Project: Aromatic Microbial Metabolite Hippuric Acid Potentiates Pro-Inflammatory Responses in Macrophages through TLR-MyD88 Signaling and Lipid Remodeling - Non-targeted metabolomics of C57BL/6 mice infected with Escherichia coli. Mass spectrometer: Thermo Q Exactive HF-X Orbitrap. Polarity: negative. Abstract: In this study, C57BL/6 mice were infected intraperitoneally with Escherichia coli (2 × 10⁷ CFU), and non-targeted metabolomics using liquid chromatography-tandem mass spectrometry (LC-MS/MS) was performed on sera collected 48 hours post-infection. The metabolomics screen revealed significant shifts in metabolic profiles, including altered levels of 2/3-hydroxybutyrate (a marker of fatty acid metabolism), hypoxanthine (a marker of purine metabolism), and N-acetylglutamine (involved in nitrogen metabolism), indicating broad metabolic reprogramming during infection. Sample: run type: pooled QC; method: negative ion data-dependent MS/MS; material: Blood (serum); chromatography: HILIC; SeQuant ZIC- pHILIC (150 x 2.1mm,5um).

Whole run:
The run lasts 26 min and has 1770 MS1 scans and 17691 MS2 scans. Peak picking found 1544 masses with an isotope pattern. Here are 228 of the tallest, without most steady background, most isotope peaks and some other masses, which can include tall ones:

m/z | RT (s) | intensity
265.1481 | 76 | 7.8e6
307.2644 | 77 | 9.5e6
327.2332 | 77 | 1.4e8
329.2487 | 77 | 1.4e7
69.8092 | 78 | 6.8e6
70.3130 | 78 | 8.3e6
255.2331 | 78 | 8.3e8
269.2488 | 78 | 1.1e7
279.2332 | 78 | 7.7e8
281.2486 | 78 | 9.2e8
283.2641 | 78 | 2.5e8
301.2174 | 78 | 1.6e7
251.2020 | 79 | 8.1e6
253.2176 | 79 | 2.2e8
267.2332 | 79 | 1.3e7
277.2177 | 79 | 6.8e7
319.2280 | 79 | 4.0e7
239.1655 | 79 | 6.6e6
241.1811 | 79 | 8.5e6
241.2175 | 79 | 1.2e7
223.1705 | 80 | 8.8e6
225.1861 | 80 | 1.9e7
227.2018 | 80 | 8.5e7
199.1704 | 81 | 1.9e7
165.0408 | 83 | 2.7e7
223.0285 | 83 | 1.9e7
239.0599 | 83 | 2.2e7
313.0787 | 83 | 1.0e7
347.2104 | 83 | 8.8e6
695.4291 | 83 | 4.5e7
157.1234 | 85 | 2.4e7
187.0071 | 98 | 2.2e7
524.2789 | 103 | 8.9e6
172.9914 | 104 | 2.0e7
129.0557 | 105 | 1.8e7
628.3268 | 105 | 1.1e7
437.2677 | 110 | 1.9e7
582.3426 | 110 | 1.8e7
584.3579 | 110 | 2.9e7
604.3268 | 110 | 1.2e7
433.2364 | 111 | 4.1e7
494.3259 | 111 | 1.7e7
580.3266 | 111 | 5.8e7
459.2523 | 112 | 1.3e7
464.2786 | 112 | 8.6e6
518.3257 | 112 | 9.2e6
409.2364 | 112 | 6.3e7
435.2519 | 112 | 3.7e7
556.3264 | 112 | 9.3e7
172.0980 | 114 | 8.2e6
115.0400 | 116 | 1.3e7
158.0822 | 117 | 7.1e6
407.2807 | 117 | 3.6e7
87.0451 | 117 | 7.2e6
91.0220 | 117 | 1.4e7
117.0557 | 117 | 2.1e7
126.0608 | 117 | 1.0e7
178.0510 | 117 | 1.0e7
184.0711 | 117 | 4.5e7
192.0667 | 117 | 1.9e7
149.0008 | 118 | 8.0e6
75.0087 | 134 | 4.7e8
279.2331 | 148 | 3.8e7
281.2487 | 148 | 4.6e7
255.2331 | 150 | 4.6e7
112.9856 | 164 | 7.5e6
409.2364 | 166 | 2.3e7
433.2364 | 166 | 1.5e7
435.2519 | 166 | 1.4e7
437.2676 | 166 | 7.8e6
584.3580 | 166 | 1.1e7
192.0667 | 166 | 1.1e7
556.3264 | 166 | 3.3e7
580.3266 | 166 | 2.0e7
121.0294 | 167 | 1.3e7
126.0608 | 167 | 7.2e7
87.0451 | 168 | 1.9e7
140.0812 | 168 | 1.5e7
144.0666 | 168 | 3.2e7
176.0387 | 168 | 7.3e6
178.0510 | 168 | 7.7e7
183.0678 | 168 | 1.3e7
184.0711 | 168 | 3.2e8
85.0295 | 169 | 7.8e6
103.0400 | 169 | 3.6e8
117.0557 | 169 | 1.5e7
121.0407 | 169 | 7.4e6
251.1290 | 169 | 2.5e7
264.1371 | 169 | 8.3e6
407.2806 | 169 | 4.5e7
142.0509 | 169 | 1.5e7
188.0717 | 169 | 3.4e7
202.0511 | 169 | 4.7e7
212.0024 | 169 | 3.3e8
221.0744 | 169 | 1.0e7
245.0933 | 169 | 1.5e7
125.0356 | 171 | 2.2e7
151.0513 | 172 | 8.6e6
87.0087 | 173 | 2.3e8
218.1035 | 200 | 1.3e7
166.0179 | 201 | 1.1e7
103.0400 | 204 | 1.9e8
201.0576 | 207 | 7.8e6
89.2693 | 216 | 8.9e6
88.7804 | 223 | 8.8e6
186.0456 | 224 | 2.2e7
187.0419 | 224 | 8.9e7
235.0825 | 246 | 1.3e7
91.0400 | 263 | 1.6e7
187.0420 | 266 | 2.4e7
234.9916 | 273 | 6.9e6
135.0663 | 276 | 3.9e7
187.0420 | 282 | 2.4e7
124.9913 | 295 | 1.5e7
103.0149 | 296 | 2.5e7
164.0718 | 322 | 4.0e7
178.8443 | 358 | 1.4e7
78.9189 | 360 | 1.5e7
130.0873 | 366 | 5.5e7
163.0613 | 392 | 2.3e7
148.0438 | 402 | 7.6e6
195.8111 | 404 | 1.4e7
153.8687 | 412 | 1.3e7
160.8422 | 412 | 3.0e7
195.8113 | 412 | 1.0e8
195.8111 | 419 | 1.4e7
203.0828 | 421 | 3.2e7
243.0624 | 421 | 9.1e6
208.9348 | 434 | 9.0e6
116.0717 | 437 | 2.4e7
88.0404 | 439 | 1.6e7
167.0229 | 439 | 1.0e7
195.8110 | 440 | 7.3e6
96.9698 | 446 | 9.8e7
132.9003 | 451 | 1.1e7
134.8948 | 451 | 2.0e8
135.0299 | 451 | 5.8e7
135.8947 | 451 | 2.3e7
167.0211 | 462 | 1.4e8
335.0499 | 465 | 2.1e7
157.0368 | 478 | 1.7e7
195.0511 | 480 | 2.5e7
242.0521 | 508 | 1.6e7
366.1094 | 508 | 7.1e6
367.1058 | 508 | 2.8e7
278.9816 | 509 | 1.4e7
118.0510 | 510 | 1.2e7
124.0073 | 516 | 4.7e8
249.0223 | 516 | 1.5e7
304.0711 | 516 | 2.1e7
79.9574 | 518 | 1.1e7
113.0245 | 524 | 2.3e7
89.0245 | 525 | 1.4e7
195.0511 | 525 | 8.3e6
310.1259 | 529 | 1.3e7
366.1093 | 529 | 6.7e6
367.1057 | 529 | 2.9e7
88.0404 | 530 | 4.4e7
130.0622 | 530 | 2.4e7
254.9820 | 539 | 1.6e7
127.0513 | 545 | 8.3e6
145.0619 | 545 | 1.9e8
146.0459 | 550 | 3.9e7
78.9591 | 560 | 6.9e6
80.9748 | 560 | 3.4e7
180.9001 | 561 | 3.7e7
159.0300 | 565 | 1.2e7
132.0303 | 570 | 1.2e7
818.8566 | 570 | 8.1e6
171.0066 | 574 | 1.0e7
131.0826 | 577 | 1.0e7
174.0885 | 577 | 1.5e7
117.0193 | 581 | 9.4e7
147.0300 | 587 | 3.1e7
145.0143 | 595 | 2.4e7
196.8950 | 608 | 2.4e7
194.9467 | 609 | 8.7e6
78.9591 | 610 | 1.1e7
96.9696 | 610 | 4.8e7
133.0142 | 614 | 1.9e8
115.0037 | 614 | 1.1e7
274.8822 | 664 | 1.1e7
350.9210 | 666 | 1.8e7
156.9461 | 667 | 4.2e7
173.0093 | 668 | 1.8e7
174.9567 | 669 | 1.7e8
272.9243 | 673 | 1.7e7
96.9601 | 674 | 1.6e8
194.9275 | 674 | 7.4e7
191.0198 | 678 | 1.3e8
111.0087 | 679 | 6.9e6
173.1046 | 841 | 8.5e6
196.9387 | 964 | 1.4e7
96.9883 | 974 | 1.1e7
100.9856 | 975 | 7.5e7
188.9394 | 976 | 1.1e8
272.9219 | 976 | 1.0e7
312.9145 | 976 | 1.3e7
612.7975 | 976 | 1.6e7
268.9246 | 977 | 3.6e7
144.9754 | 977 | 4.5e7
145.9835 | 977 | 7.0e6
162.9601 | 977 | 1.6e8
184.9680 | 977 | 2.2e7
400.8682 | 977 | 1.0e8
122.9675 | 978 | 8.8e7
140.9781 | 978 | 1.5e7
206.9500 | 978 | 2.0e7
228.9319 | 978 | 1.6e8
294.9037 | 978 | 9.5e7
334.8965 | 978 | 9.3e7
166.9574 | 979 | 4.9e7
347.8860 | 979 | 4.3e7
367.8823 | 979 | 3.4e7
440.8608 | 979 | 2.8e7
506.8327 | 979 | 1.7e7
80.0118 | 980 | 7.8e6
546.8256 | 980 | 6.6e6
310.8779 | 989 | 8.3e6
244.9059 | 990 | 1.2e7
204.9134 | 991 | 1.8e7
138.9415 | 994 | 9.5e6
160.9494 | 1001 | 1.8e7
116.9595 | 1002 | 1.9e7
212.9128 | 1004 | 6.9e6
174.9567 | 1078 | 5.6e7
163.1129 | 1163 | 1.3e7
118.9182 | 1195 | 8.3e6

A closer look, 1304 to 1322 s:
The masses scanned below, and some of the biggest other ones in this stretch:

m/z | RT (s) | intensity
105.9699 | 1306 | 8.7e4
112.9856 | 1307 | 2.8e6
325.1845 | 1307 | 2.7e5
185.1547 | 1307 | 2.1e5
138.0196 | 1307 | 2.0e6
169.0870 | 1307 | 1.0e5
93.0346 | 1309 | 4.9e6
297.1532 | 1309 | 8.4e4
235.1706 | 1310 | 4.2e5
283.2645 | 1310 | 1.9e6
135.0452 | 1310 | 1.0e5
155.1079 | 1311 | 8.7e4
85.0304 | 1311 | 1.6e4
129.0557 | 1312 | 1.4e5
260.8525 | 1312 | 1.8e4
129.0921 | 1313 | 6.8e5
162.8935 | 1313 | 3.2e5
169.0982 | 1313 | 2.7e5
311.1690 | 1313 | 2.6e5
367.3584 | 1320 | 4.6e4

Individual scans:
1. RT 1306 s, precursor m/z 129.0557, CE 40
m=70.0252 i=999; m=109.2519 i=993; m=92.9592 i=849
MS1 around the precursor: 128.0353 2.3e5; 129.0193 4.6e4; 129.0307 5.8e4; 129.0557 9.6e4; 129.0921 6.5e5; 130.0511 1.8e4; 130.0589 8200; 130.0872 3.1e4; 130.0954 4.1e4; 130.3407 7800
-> Composition C6H9O3-; not identified further. This scan alone may not settle the call. The spectrum may be mixed.

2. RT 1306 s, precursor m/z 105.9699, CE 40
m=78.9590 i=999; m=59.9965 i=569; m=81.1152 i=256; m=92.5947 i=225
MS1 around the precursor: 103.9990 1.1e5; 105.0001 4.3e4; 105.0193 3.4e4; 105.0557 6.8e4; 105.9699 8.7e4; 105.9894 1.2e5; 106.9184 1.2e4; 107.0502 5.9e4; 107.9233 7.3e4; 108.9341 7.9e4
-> Ion formula probably CHNO3P-. Much of the strong signal is not assigned to this ion. The spectrum may be mixed.

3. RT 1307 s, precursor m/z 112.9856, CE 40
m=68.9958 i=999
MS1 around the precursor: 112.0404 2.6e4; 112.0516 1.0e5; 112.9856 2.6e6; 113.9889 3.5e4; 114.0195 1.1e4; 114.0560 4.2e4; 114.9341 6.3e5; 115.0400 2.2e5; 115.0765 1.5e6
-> Likely Trifluoroacetic acid, O=C(O)C(F)(F)F (C2HF3O2, [M-H]-). Class: Carboxylic acids and derivatives.
Fragment ions: 68.9958 CF3- (loss of CO2)
Ranked candidates for C2HF3O2 [M-H]-: Trifluoroacetic acid, O=C(O)C(F)(F)F: 0.76 | other: 0.24

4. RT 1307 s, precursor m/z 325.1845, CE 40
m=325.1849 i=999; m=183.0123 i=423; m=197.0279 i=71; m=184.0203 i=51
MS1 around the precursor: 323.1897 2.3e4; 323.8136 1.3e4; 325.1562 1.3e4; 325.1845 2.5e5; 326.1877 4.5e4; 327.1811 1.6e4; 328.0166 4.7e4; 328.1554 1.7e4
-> C18H29O3S-; most likely C18H30O3S as [M-H]-. No structure assigned. Class: Benzene and substituted derivatives.
Fragment ions: 183.0123 C8H7O3S- (loss of C10H22) | 184.0203 C8H8O3S-• | 197.0279 C9H9O3S- (loss of C9H20) | 325.1849 precursor
Ranked candidates for C18H30O3S [M-H]-: 4-dodecan-3-ylbenzenesulfonic acid, CCCCCCCCCC(CC)c1ccc(S(=O)(=O)O)cc1: 0.09 | 4-dodecan-6-ylbenzenesulfonic acid, CCCCCCC(CCCCC)c1ccc(S(=O)(=O)O)cc1: 0.09 | 4-dodecan-2-ylbenzenesulfonic acid, CCCCCCCCCCC(C)c1ccc(S(=O)(=O)O)cc1: 0.06 | Dodecylbenzenesulfonic acid, CCCCCCCCCCCCc1ccc(S(=O)(=O)O)cc1: 0.05 | other: 0.71

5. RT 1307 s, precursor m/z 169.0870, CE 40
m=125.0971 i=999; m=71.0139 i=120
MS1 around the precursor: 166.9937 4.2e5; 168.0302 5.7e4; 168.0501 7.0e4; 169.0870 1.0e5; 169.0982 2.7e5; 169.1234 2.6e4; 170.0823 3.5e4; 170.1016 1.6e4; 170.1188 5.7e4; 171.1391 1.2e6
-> C9H13O3-; most likely C9H14O3 as [M-H]-. No structure assigned.
Fragment ions: 71.0139 C3H3O2- (loss of C6H10O) | 125.0971 C8H13O- (loss of CO2)
Ranked candidates for C9H14O3 [M-H]-: CC(=O)C1CC(C(=O)O)C1(C)C: 0.07 | 2,2-dimethyl-4-oxocyclohexane-1-carboxylic acid, CC1(C)CC(=O)CCC1C(=O)O: 0.07 | 3,3-dimethyl-4-oxocyclohexane-1-carboxylic acid, CC1(C)CC(C(=O)O)CCC1=O: 0.05 | 2,2-dimethyl-5-oxocyclohexane-1-carboxylic acid, CC1(C)CCC(=O)CC1C(=O)O: 0.04 | 1-methyl-2-oxabicyclo[2.2.2]octane-3-carboxylic acid, CC12CCC(CC1)C(C(=O)O)O2: 0.03 | other: 0.74

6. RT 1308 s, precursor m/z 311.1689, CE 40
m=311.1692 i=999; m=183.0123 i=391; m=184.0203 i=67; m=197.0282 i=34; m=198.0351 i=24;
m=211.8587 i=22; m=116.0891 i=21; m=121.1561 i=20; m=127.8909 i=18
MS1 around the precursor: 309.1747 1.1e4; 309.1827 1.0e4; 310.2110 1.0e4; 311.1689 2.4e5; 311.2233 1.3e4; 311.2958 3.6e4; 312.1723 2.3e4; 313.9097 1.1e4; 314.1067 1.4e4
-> C17H27O3S-; most likely C17H28O3S as [M-H]-. No structure assigned. Class: Benzene and substituted derivatives.
Fragment ions: 183.0123 C8H7O3S- (loss of C9H20) | 184.0203 C8H8O3S-• | 197.0282 C9H9O3S- (loss of C8H18) | 311.1692 precursor
Ranked candidates for C17H28O3S [M-H]-: 4-undecan-3-ylbenzenesulfonic acid, CCCCCCCCC(CC)c1ccc(S(=O)(=O)O)cc1: 0.13 | 4-undecan-6-ylbenzenesulfonic acid, CCCCCC(CCCCC)c1ccc(S(=O)(=O)O)cc1: 0.11 | C11-LAS, CCCCCCC(CCCC)c1ccc(S(=O)(=O)O)cc1: 0.07 | 4-undecan-2-ylbenzenesulfonic acid, CCCCCCCCCC(C)c1ccc(S(=O)(=O)O)cc1: 0.07 | other: 0.62

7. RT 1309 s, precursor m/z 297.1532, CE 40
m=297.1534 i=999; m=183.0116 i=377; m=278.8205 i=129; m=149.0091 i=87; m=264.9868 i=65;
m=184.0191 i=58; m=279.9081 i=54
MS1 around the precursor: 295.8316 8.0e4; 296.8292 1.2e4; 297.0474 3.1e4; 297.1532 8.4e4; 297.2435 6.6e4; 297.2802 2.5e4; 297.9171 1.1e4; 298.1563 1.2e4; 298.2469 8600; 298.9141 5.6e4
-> Composition C16H25O3S-; not identified further. Class: Benzene and substituted derivatives.
Fragment ions: 183.0116 C8H7O3S- (loss of C8H18) | 184.0191 C8H8O3S-• | 297.1534 precursor

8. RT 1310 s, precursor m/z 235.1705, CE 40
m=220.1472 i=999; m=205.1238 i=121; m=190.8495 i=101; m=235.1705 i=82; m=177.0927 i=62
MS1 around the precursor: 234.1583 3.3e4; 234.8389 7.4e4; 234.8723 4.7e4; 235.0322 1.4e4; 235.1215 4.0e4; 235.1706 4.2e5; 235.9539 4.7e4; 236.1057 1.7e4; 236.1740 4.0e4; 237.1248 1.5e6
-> C15H23O2-; most likely C15H24O2 as [M-H]-. No structure assigned. Class: Phenols.
Fragment ions: 177.0927 C11H13O2- (loss of C4H10) | 205.1238 C13H17O2- (loss of C2H6) | 220.1472 C14H20O2-• | 235.1705 precursor
Ranked candidates for C15H24O2 [M-H]-: 2,6-di-tert-butyl-4-methoxyphenol, COc1cc(C(C)(C)C)c(O)c(C(C)(C)C)c1: 0.31 | 2,5-Di-tert-butyl-4-methoxyphenol, COc1cc(C(C)(C)C)c(O)cc1C(C)(C)C: 0.16 | other: 0.53

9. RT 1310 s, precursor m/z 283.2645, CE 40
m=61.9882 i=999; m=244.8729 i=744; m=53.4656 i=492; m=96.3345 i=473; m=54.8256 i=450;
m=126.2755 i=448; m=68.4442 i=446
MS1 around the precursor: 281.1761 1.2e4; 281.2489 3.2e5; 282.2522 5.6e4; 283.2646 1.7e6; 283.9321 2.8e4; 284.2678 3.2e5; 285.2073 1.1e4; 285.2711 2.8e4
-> Ion formula probably C18H35O2-. This scan alone may not settle the call. Much of the strong signal is not assigned to this ion.

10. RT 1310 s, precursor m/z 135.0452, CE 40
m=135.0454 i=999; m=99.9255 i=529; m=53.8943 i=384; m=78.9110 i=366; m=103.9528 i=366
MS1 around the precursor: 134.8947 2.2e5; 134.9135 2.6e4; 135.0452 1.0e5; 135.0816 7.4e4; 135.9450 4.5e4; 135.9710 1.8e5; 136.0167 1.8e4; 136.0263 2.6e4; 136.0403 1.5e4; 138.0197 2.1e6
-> Ion formula probably C8H7O2-. The spectrum may be mixed.

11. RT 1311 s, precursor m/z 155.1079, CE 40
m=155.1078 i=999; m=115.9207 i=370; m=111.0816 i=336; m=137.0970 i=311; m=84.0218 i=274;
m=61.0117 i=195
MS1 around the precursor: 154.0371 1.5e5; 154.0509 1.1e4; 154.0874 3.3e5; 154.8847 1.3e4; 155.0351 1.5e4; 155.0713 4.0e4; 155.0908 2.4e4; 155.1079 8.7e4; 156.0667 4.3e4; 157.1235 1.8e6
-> C9H15O2-; most likely C9H16O2 as [M-H]-. No structure assigned. The spectrum may be mixed.
Fragment ions: 111.0816 C7H11O- (loss of C2H4O) | 137.0970 C9H13O- (loss of H2O) | 155.1078 precursor

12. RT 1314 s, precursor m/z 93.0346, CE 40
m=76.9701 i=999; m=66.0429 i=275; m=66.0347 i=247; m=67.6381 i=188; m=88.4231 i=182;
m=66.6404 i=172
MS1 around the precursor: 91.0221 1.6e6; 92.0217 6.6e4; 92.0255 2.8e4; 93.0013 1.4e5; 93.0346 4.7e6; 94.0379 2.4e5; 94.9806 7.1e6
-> Ion formula probably C6H5O-. Much of the strong signal is not assigned to this ion.

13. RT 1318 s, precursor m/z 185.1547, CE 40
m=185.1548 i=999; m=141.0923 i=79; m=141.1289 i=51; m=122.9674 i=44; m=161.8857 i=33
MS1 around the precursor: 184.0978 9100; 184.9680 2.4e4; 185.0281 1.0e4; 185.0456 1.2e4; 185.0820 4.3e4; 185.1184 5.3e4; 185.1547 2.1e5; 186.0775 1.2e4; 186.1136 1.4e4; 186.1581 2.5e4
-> C11H21O2-; most likely C11H22O2 as [M-H]-. No structure assigned. Class: Fatty Acyls.
Fragment ions: 141.0923 C8H13O2- (loss of C3H8) | 141.1289 C9H17O- (loss of C2H4O) | 185.1548 precursor

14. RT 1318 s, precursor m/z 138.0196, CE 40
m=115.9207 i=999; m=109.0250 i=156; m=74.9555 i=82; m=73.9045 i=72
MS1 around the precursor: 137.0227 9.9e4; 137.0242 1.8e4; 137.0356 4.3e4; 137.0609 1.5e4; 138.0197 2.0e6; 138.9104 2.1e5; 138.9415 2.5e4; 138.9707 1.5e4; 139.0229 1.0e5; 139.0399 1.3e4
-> Ion formula probably C6H4NO3-. Much of the strong signal is not assigned to this ion.

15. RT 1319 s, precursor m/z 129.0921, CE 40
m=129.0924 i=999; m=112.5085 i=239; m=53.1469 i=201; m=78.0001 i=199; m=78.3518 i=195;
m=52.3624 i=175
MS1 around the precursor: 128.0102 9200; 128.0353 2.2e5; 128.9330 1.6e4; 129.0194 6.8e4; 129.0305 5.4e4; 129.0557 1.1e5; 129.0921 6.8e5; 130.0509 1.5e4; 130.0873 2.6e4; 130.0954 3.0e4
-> Ion formula probably C7H13O2-. This scan alone may not settle the call. Much of the strong signal is not assigned to this ion.

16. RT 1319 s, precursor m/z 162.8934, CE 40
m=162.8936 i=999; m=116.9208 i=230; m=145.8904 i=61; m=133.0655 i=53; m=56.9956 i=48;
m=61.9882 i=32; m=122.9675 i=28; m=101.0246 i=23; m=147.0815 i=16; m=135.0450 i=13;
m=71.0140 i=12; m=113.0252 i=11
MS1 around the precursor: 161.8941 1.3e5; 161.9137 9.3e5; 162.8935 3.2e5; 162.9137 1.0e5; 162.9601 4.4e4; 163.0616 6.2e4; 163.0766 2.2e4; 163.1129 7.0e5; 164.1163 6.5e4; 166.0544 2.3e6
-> Formula: undetermined. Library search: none. The spectrum may be mixed.

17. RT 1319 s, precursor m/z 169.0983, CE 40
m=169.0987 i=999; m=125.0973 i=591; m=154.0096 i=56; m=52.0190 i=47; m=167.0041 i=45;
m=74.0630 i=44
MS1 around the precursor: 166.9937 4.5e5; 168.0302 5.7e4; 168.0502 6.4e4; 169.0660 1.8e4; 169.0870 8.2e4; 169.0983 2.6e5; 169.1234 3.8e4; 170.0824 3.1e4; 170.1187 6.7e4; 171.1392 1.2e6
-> Ion formula probably C8H13N2O2-.

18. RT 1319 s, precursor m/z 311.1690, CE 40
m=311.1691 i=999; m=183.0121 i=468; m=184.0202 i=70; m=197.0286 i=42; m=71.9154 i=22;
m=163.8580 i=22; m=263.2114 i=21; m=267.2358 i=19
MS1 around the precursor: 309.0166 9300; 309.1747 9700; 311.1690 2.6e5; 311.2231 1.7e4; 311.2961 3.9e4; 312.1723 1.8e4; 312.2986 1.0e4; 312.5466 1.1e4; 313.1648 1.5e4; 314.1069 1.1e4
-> C17H27O3S-; most likely C17H28O3S as [M-H]-. No structure assigned. Class: Benzene and substituted derivatives.
Fragment ions: 183.0121 C8H7O3S- (loss of C9H20) | 184.0202 C8H8O3S-• | 197.0286 C9H9O3S- (loss of C8H18) | 311.1691 precursor
Ranked candidates for C17H28O3S [M-H]-: 4-undecan-3-ylbenzenesulfonic acid, CCCCCCCCC(CC)c1ccc(S(=O)(=O)O)cc1: 0.13 | 4-undecan-6-ylbenzenesulfonic acid, CCCCCC(CCCCC)c1ccc(S(=O)(=O)O)cc1: 0.11 | C11-LAS, CCCCCCC(CCCC)c1ccc(S(=O)(=O)O)cc1: 0.07 | 4-undecan-2-ylbenzenesulfonic acid, CCCCCCCCCC(C)c1ccc(S(=O)(=O)O)cc1: 0.07 | other: 0.62

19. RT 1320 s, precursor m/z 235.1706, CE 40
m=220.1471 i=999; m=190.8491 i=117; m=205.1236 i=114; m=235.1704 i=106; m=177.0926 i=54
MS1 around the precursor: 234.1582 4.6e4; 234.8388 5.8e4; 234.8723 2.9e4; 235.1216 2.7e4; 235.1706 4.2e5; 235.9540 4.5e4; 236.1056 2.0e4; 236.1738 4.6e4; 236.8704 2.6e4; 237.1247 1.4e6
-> C15H23O2-; most likely C15H24O2 as [M-H]-. No structure assigned. Class: Phenols.
Fragment ions: 177.0926 C11H13O2- (loss of C4H10) | 205.1236 C13H17O2- (loss of C2H6) | 220.1471 C14H20O2-• | 235.1704 precursor
Ranked candidates for C15H24O2 [M-H]-: 2,6-di-tert-butyl-4-methoxyphenol, COc1cc(C(C)(C)C)c(O)c(C(C)(C)C)c1: 0.31 | 2,5-Di-tert-butyl-4-methoxyphenol, COc1cc(C(C)(C)C)c(O)cc1C(C)(C)C: 0.16 | other: 0.53

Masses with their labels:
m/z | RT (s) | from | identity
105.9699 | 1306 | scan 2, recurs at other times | tentatively CHNO3P- (the spectrum may be mixed) (perhaps background, or a peak's tail)
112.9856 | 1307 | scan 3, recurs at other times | likely Trifluoroacetic acid, C2HF3O2 [M-H]-, usually a lab contaminant (perhaps background, or a peak's tail)
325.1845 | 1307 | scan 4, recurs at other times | probably C18H30O3S [M-H]- (perhaps background, or a peak's tail)
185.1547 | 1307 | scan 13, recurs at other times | probably C11H22O2 [M-H]- (perhaps background, or a peak's tail)
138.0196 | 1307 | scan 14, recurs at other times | tentatively C6H4NO3- (the spectrum may be mixed) (perhaps background, or a peak's tail)
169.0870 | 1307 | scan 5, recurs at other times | probably C9H14O3 [M-H]- (perhaps background, or a peak's tail)
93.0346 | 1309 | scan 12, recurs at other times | tentatively C6H5O- (the spectrum may be mixed) (perhaps background, or a peak's tail)
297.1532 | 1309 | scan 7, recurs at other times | C16H25O3S- (perhaps background, or a peak's tail)
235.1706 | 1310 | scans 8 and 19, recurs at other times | probably C15H24O2 [M-H]- (perhaps background, or a peak's tail)
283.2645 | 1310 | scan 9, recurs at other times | tentatively C18H35O2- (the spectrum may be mixed) (perhaps background, or a peak's tail)
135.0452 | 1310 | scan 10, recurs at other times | tentatively C8H7O2- (the spectrum may be mixed) (perhaps background, or a peak's tail)
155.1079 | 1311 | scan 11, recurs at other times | probably C9H16O2 [M-H]- (the spectrum may be mixed) (perhaps background, or a peak's tail)
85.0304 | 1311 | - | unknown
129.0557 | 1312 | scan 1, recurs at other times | probably C6H9O3- (the spectrum may be mixed) (perhaps background, or a peak's tail)
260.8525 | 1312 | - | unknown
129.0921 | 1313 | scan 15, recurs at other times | tentatively C7H13O2- (the spectrum may be mixed) (perhaps background, or a peak's tail)
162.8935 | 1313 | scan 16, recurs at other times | unknown (perhaps background, or a peak's tail)
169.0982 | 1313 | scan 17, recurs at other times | tentatively C8H13N2O2- (perhaps background, or a peak's tail)
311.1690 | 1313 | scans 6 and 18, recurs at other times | probably C17H28O3S [M-H]- (perhaps background, or a peak's tail)
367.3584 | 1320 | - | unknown